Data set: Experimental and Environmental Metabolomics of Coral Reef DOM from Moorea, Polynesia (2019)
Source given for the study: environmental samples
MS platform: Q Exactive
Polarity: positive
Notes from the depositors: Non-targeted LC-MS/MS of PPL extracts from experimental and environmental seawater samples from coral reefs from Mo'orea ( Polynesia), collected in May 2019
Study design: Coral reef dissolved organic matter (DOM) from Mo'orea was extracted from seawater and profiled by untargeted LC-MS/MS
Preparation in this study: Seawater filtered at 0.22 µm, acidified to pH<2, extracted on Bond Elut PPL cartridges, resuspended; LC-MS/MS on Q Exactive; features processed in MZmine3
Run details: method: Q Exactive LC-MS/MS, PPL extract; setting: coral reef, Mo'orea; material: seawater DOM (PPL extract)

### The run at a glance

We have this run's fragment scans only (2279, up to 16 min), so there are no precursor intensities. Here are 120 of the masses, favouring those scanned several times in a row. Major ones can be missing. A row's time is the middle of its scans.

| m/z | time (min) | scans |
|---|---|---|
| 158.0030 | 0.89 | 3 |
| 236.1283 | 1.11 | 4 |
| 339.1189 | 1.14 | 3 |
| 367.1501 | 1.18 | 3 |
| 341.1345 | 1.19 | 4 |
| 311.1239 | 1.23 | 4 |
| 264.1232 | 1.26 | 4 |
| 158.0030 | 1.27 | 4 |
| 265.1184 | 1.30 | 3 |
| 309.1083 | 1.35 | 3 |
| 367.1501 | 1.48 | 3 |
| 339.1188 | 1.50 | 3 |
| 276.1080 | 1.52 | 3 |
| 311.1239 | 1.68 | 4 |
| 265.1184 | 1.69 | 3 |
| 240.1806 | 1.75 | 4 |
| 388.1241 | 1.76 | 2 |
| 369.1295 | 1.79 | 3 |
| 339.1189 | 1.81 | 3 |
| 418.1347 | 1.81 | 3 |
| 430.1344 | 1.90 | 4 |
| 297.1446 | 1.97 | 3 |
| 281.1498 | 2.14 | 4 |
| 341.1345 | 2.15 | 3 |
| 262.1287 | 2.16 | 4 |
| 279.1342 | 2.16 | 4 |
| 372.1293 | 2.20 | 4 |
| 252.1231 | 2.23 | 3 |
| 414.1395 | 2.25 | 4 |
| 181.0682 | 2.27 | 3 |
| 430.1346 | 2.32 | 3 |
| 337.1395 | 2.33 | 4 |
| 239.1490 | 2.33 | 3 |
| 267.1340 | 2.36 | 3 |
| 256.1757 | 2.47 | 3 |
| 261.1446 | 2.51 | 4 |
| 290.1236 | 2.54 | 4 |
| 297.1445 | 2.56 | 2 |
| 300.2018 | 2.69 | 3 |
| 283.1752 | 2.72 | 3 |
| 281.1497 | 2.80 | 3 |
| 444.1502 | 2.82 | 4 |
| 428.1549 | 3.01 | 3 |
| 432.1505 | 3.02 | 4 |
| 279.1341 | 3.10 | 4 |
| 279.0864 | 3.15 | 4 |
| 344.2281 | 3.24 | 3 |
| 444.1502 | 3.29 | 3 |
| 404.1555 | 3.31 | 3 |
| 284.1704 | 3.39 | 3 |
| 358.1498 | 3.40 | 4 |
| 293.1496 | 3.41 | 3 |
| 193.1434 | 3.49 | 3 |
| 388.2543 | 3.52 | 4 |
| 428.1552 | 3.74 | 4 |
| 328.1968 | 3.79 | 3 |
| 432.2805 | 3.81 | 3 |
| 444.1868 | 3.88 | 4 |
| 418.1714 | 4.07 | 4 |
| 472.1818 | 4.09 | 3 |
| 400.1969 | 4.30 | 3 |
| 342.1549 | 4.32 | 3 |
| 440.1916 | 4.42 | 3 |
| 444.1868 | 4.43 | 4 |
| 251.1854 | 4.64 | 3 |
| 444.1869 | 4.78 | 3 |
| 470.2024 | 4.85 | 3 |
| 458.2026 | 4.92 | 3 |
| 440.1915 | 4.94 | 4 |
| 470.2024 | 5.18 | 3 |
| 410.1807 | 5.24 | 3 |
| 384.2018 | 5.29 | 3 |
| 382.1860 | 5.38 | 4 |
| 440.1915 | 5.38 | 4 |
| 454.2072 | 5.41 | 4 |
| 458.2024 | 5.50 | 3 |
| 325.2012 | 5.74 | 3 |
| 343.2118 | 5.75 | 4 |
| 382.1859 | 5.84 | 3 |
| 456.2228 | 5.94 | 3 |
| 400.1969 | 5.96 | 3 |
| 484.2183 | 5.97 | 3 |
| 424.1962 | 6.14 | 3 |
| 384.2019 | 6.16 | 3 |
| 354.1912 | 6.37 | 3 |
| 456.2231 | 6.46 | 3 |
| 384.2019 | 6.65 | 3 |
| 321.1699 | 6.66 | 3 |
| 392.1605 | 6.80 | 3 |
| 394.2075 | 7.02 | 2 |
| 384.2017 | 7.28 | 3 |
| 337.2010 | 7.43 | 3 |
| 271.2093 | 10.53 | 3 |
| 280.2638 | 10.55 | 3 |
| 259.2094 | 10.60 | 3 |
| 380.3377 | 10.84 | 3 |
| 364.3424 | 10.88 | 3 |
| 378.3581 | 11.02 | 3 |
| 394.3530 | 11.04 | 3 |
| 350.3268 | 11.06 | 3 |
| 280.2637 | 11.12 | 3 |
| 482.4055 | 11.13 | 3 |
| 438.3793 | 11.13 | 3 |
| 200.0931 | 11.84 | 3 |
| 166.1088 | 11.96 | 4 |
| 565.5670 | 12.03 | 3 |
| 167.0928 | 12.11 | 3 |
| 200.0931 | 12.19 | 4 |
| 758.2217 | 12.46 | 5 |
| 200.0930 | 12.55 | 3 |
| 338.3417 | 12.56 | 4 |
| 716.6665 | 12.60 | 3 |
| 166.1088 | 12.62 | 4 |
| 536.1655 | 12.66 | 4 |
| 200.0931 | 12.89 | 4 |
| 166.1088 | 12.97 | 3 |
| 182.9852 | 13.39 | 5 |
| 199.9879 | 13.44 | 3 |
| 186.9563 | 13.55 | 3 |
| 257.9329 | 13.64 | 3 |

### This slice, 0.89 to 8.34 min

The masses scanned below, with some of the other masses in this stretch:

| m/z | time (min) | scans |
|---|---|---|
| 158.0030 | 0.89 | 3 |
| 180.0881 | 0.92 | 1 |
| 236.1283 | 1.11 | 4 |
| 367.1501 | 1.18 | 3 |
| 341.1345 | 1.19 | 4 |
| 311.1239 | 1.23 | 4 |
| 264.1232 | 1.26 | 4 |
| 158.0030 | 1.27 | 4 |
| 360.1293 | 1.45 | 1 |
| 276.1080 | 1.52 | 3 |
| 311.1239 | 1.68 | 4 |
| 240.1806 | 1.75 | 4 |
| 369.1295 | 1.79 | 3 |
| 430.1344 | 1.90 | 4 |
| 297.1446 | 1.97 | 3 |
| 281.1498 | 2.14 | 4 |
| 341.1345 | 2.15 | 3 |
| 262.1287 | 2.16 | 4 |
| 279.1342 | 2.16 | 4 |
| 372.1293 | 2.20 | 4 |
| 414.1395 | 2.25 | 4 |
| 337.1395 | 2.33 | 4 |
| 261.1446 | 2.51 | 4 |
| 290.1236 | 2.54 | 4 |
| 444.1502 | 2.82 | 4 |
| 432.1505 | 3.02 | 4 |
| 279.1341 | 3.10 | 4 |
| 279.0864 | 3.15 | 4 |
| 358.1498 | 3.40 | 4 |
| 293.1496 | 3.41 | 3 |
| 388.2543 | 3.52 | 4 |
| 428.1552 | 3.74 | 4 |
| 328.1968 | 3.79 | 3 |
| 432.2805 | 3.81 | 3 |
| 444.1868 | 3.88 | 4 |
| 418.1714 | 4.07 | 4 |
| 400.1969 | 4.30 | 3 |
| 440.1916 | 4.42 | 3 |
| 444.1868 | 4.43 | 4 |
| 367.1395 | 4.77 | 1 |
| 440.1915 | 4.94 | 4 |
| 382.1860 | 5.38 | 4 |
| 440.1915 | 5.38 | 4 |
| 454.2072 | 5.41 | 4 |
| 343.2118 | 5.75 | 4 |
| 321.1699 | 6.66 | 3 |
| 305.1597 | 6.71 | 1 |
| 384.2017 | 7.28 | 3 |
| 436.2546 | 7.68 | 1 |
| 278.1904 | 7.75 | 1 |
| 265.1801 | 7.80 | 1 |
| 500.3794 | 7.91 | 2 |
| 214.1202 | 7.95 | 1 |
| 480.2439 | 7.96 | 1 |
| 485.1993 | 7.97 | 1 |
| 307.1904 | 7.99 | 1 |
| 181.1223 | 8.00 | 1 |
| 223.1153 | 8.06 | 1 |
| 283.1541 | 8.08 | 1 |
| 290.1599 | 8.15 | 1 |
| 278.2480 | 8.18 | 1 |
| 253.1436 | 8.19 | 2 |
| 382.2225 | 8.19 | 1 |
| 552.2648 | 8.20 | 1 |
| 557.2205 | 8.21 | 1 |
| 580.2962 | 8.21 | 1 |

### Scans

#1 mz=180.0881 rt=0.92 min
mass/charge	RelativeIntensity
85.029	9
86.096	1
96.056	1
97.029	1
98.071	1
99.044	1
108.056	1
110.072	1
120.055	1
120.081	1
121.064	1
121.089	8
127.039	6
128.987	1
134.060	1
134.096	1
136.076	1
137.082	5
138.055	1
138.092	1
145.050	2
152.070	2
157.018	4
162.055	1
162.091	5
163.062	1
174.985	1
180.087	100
Precursor loses HNCO to 137.082. By mass alone: 152.070 C8H10NO2+, 138.092 C8H12NO+, 138.055 C7H8NO2+, 137.082 C6H9N4+, 136.076 C8H10NO+, 134.096 C9H12N+, 120.081 C8H10N+, 110.072 C5H8N3+, 108.056 C5H6N3+, 98.071 C4H8N3+, 96.056 C4H6N3+, 86.096 C5H12N+.

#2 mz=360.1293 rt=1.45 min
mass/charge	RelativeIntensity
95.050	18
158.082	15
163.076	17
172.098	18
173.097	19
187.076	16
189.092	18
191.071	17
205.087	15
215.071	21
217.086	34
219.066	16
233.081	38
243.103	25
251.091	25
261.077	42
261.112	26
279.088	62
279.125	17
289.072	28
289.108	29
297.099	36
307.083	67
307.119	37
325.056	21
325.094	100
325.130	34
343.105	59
C15H22NO9+; most likely C15H18O9 as [M+NH4]+. No structure assigned.

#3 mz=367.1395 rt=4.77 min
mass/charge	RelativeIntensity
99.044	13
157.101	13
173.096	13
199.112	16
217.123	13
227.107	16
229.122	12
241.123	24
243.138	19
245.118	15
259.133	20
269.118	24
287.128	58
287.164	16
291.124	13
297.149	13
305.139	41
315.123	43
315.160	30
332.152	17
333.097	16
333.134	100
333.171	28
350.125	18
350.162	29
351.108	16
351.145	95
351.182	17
Best ion formula, uncertain: C18H23O8+. May be an in-source fragment. (p = 0.77).
Fragment ions: 99.044 = C5H7O2+; 157.101 = C12H13+; 173.096 = C12H13O+; 199.112 = C14H15O+; 217.123 = C14H17O2+; 227.107 = C15H15O2+; 229.122 = C15H17O2+; 241.123 = C16H17O2+; 243.138 = C16H19O2+; 245.118 = C15H17O3+; 259.133 = C16H19O3+; 269.118 = C17H17O3+; 287.128 = C17H19O4+; 291.124 = C16H19O5+; 305.139 = C17H21O5+; 333.097 = C17H17O7+; 351.108 = C17H19O8+

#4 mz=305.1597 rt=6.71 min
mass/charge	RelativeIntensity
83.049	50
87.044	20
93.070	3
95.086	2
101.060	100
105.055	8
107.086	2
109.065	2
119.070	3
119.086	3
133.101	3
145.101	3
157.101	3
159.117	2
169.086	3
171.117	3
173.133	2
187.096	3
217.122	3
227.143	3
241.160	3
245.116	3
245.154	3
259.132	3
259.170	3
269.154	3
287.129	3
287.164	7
C14H25O7+; most likely C14H24O7 as [M+H]+. No structure assigned. (p = 0.81).
Fragment ions: 83.049 = C5H7O+; 87.044 = C4H7O2+; 101.060 = C5H9O2+; 105.055 = C4H9O3+

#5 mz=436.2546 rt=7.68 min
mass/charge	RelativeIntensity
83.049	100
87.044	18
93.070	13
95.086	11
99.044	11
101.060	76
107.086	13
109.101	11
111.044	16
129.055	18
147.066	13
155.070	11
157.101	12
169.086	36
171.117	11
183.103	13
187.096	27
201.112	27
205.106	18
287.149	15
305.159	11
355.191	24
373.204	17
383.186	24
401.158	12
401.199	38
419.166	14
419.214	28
[M+NH4]+ of C20H34O9; best candidate, uncertain: (AA-BD)2 linear, O=C(O)CCCCC(=O)OCCCCOC(=O)CCCCC(=O)OCCCCO. This scan alone may not settle the call. (p = 0.69).
Candidates for C20H34O9 [M+NH4]+, with the chance of each: (AA-BD)2 linear, O=C(O)CCCCC(=O)OCCCCOC(=O)CCCCC(=O)OCCCCO 69%; something else 31%
Fragment ions: 83.049 = C5H7O+; 87.044 = C4H7O2+; 93.070 = C7H9+; 95.086 = C7H11+; 99.044 = C5H7O2+; 101.060 = C5H9O2+; 107.086 = C8H11+; 109.101 = C8H13+; 111.044 = C6H7O2+; 129.055 = C6H9O3+; 147.066 = C6H11O4+; 155.070 = C8H11O3+; 157.101 = C12H13+; 169.086 = C9H13O3+; 171.117 = C13H15+; 187.096 = C9H15O4+; 201.112 = C10H17O4+; 287.149 = C14H23O6+; 305.159 = C14H25O7+

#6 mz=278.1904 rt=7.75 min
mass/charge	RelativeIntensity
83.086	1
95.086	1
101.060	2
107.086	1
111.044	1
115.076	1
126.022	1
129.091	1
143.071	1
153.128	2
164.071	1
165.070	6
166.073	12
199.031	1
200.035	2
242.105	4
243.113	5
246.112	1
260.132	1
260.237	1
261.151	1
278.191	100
The ion is C20H24N+. This scan alone may not settle the call.

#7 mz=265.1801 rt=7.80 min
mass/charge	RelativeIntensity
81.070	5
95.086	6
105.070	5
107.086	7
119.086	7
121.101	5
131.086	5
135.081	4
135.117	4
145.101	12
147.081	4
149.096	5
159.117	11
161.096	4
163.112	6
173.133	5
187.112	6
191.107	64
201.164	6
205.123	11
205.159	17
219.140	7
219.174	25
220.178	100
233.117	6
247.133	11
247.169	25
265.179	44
The ion is C16H25O3+. (p = 1.00).
Fragment ions: 81.070 = C6H9+; 95.086 = C7H11+; 105.070 = C8H9+; 107.086 = C8H11+; 119.086 = C9H11+; 121.101 = C9H13+; 131.086 = C10H11+; 135.081 = C9H11O+; 135.117 = C10H15+; 145.101 = C11H13+; 147.081 = C10H11O+; 149.096 = C10H13O+; 159.117 = C12H15+; 161.096 = C11H13O+; 163.112 = C11H15O+; 173.133 = C13H17+; 187.112 = C13H15O+; 191.107 = C12H15O2+; 201.164 = C15H21+; 205.123 = C13H17O2+; 205.159 = C14H21O+; 219.174 = C15H23O+; 247.169 = C16H23O2+; 265.179 = precursor

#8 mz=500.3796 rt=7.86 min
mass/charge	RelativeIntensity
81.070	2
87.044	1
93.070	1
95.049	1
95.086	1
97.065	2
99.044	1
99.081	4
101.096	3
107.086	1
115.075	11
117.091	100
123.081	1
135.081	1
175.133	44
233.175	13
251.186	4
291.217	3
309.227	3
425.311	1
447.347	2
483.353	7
Likely PPG (8), CC(O)COC(C)COC(C)COC(C)COC(C)COC(C)COC(C)COC(C)CO (C24H50O9, [M+NH4]+). (p = 0.77). Class: Organooxygen compounds.
Candidates for C24H50O9 [M+NH4]+, with the chance of each: PPG (8), CC(O)COC(C)COC(C)COC(C)COC(C)COC(C)COC(C)COC(C)CO 77%; OCCCOCCCOCCCOCCCOCCCOCCCOCCCOCCCO 5%; CC(O)COC(C)COC(C)COC(C)COCC(C)OCC(C)OCC(C)OCC(C)O 4%; something else 14%
Fragment ions: 115.075 = C6H11O2+; 117.091 = C6H13O2+; 175.133 = C9H19O3+; 233.175 = C12H25O4+; 483.353 = C24H51O9+

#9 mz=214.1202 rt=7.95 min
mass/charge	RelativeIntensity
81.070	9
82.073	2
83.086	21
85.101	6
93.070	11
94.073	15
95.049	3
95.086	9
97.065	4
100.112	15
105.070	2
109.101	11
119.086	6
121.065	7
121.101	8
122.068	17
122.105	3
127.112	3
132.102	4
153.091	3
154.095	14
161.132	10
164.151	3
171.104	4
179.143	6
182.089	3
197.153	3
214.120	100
Best ion formula, uncertain: C12H17NNaO+. This scan alone may not settle the call. (p = 0.78).
Fragment ions: 81.070 = C6H9+; 83.086 = C6H11+; 85.101 = C6H13+; 93.070 = C7H9+; 95.049 = C6H7O+; 95.086 = C7H11+; 97.065 = C6H9O+; 100.112 = C6H14N+; 105.070 = C8H9+; 109.101 = C8H13+; 119.086 = C9H11+; 121.065 = C8H9O+; 121.101 = C9H13+; 127.112 = C8H15O+; 161.132 = C12H17+; 214.120 = precursor

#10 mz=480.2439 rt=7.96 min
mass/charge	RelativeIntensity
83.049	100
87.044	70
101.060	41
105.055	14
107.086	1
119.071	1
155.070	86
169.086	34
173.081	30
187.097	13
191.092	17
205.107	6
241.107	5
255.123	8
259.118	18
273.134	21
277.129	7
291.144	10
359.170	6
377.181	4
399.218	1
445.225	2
C21H38NO11+; most likely C21H34O11 as [M+NH4]+. No structure assigned. (p = 1.00). Class: Carboxylic acids and derivatives.
Fragment ions: 83.049 = C5H7O+; 87.044 = C4H7O2+; 101.060 = C5H9O2+; 105.055 = C4H9O3+; 155.070 = C8H11O3+; 169.086 = C9H13O3+; 173.081 = C8H13O4+; 187.097 = C9H15O4+; 191.092 = C8H15O5+; 205.107 = C9H17O5+; 241.107 = C12H17O5+; 255.123 = C13H19O5+; 259.118 = C12H19O6+; 273.134 = C13H21O6+; 277.129 = C12H21O7+; 291.144 = C13H23O7+; 359.170 = C17H27O8+

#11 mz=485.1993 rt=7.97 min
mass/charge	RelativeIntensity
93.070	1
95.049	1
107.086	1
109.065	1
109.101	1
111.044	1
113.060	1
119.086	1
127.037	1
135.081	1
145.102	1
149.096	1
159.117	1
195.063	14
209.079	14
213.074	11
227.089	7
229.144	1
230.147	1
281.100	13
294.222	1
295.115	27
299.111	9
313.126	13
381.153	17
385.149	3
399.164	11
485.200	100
Comes out with scan 10, and the two masses fit one molecule, C21H34O11, as [M+NH4]+ there and [M+Na]+ here. That would make the ion C21H34NaO11+.
Candidates for C21H34O11 [M+Na]+, with the chance of each: COC(=O)CC(C)OC(=O)CC(C)OC(=O)CC(C)OC(=O)CC(C)OC(=O)CC(C)O (in silico) 20%; something else 80%
Fragment ions: 109.065 = C7H9O+; 109.101 = C8H13+; 195.063 = C8H12NaO4+; 209.079 = C9H14NaO4+; 213.074 = C8H14NaO5+; 227.089 = C9H16NaO5+; 229.144 = C12H21O4+; 281.100 = C12H18NaO6+; 295.115 = C13H20NaO6+; 299.111 = C12H20NaO7+; 313.126 = C13H22NaO7+; 381.153 = C17H26NaO8+; 385.149 = C18H25O9+; 399.164 = C17H28NaO9+; 485.200 = precursor

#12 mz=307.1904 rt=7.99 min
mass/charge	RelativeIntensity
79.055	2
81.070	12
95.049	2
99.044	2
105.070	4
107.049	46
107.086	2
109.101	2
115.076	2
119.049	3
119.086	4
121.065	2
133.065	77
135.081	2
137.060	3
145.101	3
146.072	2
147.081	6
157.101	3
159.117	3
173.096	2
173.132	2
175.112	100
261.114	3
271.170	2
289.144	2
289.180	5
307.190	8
The ion is C18H27O4+. (p = 0.99).
Fragment ions: 81.070 = C6H9+; 107.049 = C7H7O+; 133.065 = C9H9O+; 147.081 = C10H11O+; 175.112 = C12H15O+; 289.180 = C18H25O3+; 307.190 = precursor

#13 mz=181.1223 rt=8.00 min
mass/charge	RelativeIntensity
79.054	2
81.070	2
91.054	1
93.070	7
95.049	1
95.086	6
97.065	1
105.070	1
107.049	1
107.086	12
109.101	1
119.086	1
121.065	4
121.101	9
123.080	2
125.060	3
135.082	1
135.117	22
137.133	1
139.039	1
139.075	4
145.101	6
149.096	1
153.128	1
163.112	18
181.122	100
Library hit: Dihydroactinidiolide; C11H16O2; [M+H]+; C1CC(C)(C)C2=CC(=O)OC2(C)C1. Belongs to Organoheterocyclic compounds / Benzofurans.
Fragment ions: 79.054 = C6H7+; 81.070 = C6H9+; 91.054 = C7H7+; 93.070 = C7H9+; 95.086 = C7H11+; 97.065 = C6H9O+; 105.070 = C8H9+; 107.049 = C7H7O+; 107.086 = C8H11+; 109.101 = C8H13+; 119.086 = C9H11+; 121.065 = C8H9O+; 121.101 = C9H13+; 123.080 = C8H11O+; 125.060 = C7H9O2+; 135.117 = C10H15+; 137.133 = C10H17+; 139.075 = C8H11O2+; 145.101 = C11H13+; 153.128 = C10H17O+; 163.112 = C11H15O+; 181.122 = precursor

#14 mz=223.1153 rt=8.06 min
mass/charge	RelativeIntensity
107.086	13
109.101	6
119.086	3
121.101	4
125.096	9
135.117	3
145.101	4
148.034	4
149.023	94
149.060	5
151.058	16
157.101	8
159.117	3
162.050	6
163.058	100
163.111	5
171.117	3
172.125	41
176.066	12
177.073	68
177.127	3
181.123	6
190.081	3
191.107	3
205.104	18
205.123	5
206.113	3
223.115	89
The ion is C13H19OS+. This scan alone may not settle the call. (p = 0.95).
Fragment ions: 107.086 = C8H11+; 109.101 = C8H13+; 121.101 = C9H13+; 125.096 = C8H13O+; 151.058 = C9H11S+; 157.101 = C12H13+; 163.058 = C10H11S+; 163.111 = C11H15O+; 172.125 = C13H16+•; 176.066 = C11H12S+•; 177.073 = C11H13S+; 205.104 = C13H17S+; 223.115 = precursor

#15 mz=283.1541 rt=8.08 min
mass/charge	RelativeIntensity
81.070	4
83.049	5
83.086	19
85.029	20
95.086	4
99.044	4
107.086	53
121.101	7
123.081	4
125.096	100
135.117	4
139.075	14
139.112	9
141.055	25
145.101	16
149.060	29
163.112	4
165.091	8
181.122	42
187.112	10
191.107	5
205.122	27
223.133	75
The ion is C15H23O5+. (p = 1.00).
Fragment ions: 83.049 = C5H7O+; 83.086 = C6H11+; 85.029 = C4H5O2+; 95.086 = C7H11+; 107.086 = C8H11+; 121.101 = C9H13+; 125.096 = C8H13O+; 139.075 = C8H11O2+; 139.112 = C9H15O+; 141.055 = C7H9O3+; 145.101 = C11H13+; 149.060 = C9H9O2+; 163.112 = C11H15O+; 165.091 = C10H13O2+; 181.122 = C11H17O2+; 187.112 = C13H15O+; 191.107 = C12H15O2+; 205.122 = C13H17O2+; 223.133 = C13H19O3+

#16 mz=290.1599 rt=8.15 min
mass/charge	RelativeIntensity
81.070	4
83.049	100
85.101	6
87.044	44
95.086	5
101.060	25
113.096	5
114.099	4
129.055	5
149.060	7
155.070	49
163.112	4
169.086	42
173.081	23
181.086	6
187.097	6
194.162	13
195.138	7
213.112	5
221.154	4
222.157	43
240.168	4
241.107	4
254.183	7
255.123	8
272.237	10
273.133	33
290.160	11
C13H24NO6+; most likely C13H20O6 as [M+NH4]+. No structure assigned. (p = 0.97).
Candidates for C13H20O6 [M+NH4]+, with the chance of each: CCC1CC(=O)OC(C)CC(=O)OC(C)CC(=O)O1 7%; CC1CCC(=O)OC(C)CC(=O)OC(C)CC(=O)O1 (in silico) 6%; something else 87%
Fragment ions: 81.070 = C6H9+; 83.049 = C5H7O+; 85.101 = C6H13+; 87.044 = C4H7O2+; 95.086 = C7H11+; 101.060 = C5H9O2+; 113.096 = C7H13O+; 129.055 = C6H9O3+; 149.060 = C9H9O2+; 155.070 = C8H11O3+; 169.086 = C9H13O3+; 173.081 = C8H13O4+; 181.086 = C10H13O3+; 187.097 = C9H15O4+; 195.138 = C12H19O2+; 213.112 = C11H17O4+; 241.107 = C12H17O5+; 255.123 = C13H19O5+; 273.133 = C13H21O6+; 290.160 = precursor

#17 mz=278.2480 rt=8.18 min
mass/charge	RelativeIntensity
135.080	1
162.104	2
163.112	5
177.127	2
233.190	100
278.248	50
The ion is C18H32NO+. (p = 1.00). Class: Benzene and substituted derivatives.
Fragment ions: 163.112 = C11H15O+; 233.190 = C16H25O+; 278.248 = precursor

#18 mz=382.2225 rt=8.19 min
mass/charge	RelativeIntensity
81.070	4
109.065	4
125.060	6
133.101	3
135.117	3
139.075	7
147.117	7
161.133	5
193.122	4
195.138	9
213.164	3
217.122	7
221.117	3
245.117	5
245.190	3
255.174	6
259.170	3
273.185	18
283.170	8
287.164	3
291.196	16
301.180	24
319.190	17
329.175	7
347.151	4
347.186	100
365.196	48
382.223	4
C20H32NO6+; most likely C20H28O6 as [M+NH4]+. No structure assigned. (p = 0.99).
Fragment ions: 125.060 = C7H9O2+; 139.075 = C8H11O2+; 147.117 = C11H15+; 161.133 = C12H17+; 193.122 = C12H17O2+; 195.138 = C12H19O2+; 217.122 = C14H17O2+; 255.174 = C18H23O+; 273.185 = C18H25O2+; 283.170 = C19H23O2+; 291.196 = C18H27O3+; 301.180 = C19H25O3+; 319.190 = C19H27O4+; 329.175 = C20H25O4+; 347.186 = C20H27O5+; 365.196 = C20H29O6+; 382.223 = precursor

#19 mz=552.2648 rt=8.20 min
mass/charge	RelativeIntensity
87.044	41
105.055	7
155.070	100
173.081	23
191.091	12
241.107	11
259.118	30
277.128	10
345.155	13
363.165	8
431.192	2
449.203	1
Likely CC(O)CC(=O)OC(C)CC(=O)OC(C)CC(=O)OC(C)CC(=O)OC(C)CC(=O)OC(C)CC(=O)O (C24H38O13, [M+NH4]+). (p = 0.76). Class: Carboxylic acids and derivatives.
Candidates for C24H38O13 [M+NH4]+, with the chance of each: CC(O)CC(=O)OC(C)CC(=O)OC(C)CC(=O)OC(C)CC(=O)OC(C)CC(=O)OC(C)CC(=O)O 76%; something else 24%
Fragment ions: 87.044 = C4H7O2+; 105.055 = C4H9O3+; 155.070 = C8H11O3+; 173.081 = C8H13O4+; 191.091 = C8H15O5+; 241.107 = C12H17O5+; 259.118 = C12H19O6+; 277.128 = C12H21O7+; 345.155 = C16H25O8+; 363.165 = C16H27O9+

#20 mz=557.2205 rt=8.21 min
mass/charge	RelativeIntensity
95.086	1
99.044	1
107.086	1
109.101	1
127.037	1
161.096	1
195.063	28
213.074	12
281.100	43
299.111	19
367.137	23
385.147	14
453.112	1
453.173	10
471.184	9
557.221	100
Appears at about the same time as scan 19, and the two masses fit one molecule, C24H38O13, as [M+NH4]+ there and [M+Na]+ here. Likely CC(O)CC(=O)OC(C)CC(=O)OC(C)CC(=O)OC(C)CC(=O)OC(C)CC(=O)OC(C)CC(=O)O (C24H38O13, [M+Na]+). (p = 0.79). Class: Carboxylic acids and derivatives.
Candidates for C24H38O13 [M+Na]+, with the chance of each: CC(O)CC(=O)OC(C)CC(=O)OC(C)CC(=O)OC(C)CC(=O)OC(C)CC(=O)OC(C)CC(=O)O 79%; something else 21%
Fragment ions: 195.063 = C8H12NaO4+; 213.074 = C8H14NaO5+; 281.100 = C12H18NaO6+; 299.111 = C12H20NaO7+; 367.137 = C16H24NaO8+; 385.147 = C16H26NaO9+; 453.173 = C20H30NaO10+; 471.184 = C20H32NaO11+; 557.221 = precursor

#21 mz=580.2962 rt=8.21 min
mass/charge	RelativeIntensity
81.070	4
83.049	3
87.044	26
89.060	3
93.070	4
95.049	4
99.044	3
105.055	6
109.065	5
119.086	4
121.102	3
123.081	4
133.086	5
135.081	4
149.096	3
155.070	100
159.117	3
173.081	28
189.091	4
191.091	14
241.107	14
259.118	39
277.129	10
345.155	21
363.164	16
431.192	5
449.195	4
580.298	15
C26H46NO13+; most likely C26H42O13 as [M+NH4]+. No structure assigned. (p = 0.99). Class: Carboxylic acids and derivatives.
Candidates for C26H42O13 [M+NH4]+, with the chance of each: CCOC(=O)CC(C)OC(=O)CC(C)OC(=O)CC(C)OC(=O)CC(C)OC(=O)CC(C)OC(=O)CC(C)O (in silico) 13%; something else 87%
Fragment ions: 81.070 = C6H9+; 87.044 = C4H7O2+; 105.055 = C4H9O3+; 109.065 = C7H9O+; 133.086 = C6H13O3+; 135.081 = C9H11O+; 155.070 = C8H11O3+; 173.081 = C8H13O4+; 191.091 = C8H15O5+; 241.107 = C12H17O5+; 259.118 = C12H19O6+; 277.129 = C12H21O7+; 345.155 = C16H25O8+; 363.164 = C16H27O9+; 431.192 = C20H31O10+; 580.298 = precursor

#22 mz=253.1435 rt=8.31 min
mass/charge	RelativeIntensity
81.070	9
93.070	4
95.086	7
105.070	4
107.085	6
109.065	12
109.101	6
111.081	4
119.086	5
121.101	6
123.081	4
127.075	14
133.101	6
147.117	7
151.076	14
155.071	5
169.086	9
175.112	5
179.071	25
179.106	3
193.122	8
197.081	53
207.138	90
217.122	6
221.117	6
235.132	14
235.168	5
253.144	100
C14H21O4+; most likely C14H20O4 as [M+H]+. No structure assigned. (p = 0.91).
Fragment ions: 81.070 = C6H9+; 93.070 = C7H9+; 95.086 = C7H11+; 105.070 = C8H9+; 107.085 = C8H11+; 109.065 = C7H9O+; 109.101 = C8H13+; 111.081 = C7H11O+; 119.086 = C9H11+; 121.101 = C9H13+; 123.081 = C8H11O+; 127.075 = C7H11O2+; 133.101 = C10H13+; 147.117 = C11H15+; 151.076 = C9H11O2+; 155.071 = C8H11O3+; 169.086 = C9H13O3+; 175.112 = C12H15O+; 179.071 = C10H11O3+; 193.122 = C12H17O2+; 197.081 = C10H13O4+; 207.138 = C13H19O2+; 217.122 = C14H17O2+; 221.117 = C13H17O3+; 235.132 = C14H19O3+; 253.144 = precursor

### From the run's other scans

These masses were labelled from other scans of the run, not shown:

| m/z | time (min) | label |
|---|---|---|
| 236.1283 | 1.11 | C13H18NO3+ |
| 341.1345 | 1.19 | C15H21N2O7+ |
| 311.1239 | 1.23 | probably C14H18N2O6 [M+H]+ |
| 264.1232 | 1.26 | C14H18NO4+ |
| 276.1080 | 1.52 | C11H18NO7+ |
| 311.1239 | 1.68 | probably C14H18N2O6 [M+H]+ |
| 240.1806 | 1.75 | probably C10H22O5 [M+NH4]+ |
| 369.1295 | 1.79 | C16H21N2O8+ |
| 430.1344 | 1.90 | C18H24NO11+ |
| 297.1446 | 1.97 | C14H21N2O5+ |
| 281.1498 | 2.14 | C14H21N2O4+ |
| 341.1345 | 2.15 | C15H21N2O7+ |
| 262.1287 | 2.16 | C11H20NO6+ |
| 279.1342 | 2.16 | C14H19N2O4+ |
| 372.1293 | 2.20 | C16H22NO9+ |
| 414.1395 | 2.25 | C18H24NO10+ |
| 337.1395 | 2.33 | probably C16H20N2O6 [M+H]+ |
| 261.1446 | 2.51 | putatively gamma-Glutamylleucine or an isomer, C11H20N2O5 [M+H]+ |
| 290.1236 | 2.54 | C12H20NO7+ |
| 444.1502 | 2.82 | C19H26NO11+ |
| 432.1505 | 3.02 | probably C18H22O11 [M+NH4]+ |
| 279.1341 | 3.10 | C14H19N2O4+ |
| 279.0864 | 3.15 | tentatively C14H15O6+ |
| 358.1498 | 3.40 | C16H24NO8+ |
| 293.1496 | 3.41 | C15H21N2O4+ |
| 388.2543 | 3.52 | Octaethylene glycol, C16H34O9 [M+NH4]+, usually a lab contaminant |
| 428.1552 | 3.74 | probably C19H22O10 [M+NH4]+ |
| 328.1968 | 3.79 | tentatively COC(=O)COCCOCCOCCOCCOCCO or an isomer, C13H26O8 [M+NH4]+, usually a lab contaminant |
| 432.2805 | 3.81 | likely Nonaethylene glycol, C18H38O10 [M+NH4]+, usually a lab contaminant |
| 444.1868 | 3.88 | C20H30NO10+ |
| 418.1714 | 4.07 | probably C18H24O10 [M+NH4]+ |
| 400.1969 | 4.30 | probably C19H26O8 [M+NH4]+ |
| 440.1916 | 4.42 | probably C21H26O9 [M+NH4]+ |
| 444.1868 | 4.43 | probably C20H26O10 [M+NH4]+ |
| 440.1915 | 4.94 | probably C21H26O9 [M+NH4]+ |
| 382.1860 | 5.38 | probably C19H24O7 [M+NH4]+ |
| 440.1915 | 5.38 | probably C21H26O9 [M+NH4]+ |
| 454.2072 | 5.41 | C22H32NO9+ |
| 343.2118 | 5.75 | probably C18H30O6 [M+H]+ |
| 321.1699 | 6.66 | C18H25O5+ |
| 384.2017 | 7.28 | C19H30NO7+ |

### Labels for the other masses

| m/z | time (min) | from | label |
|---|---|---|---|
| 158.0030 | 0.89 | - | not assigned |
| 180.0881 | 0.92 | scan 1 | not assigned |
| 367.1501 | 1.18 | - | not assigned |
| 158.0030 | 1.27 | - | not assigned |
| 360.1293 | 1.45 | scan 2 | probably C15H18O9 [M+NH4]+ |
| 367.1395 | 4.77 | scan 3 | tentatively C18H23O8+ |
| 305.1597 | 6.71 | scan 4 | probably C14H24O7 [M+H]+ |
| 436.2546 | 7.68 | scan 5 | tentatively (AA-BD)2 linear, C20H34O9 [M+NH4]+, usually a lab contaminant |
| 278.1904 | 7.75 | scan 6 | probably C20H24N+ |
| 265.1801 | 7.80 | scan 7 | C16H25O3+ |
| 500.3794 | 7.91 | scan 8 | likely PPG (8), C24H50O9 [M+NH4]+, usually a lab contaminant |
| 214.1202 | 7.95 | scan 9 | tentatively C12H17NNaO+ |
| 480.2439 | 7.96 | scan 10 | probably C21H34O11 [M+NH4]+ |
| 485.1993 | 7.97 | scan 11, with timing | probably [M+Na]+ of the molecule that gives 480.2439 (C21H34O11) |
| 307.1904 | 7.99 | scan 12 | C18H27O4+ |
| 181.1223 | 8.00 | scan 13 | putatively Dihydroactinidiolide, C11H16O2 [M+H]+ |
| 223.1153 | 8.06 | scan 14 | probably C13H19OS+ |
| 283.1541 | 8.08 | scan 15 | C15H23O5+ |
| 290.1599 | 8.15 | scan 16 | probably C13H20O6 [M+NH4]+ |
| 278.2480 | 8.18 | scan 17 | C18H32NO+ |
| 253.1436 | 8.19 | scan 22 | probably C14H20O4 [M+H]+ |
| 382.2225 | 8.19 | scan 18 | probably C20H28O6 [M+NH4]+ |
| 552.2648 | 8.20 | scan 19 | likely CC(O)CC(=O)OC(C)CC(=O)OC(C)CC(=O)OC(C)CC(=O)OC(C)CC(=O)OC(C)CC(=O)O, C24H38O13 [M+NH4]+, usually a lab contaminant |
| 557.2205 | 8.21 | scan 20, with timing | probably [M+Na]+ of the molecule that gives 552.2648 (C24H38O13), usually a lab contaminant |
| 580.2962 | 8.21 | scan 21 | probably C26H42O13 [M+NH4]+ |

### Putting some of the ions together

- At 7.96 min, 2 masses probably come from one molecule, C21H34O11: 480.2439 [M+NH4]+ and 485.1993 [M+Na]+.
- At 8.20 min, 2 masses probably come from one molecule, likely CC(O)CC(=O)OC(C)CC(=O)OC(C)CC(=O)OC(C)CC(=O)OC(C)CC(=O)OC(C)CC(=O)O (C24H38O13), usually a lab contaminant: 552.2648 [M+NH4]+ and 557.2205 [M+Na]+.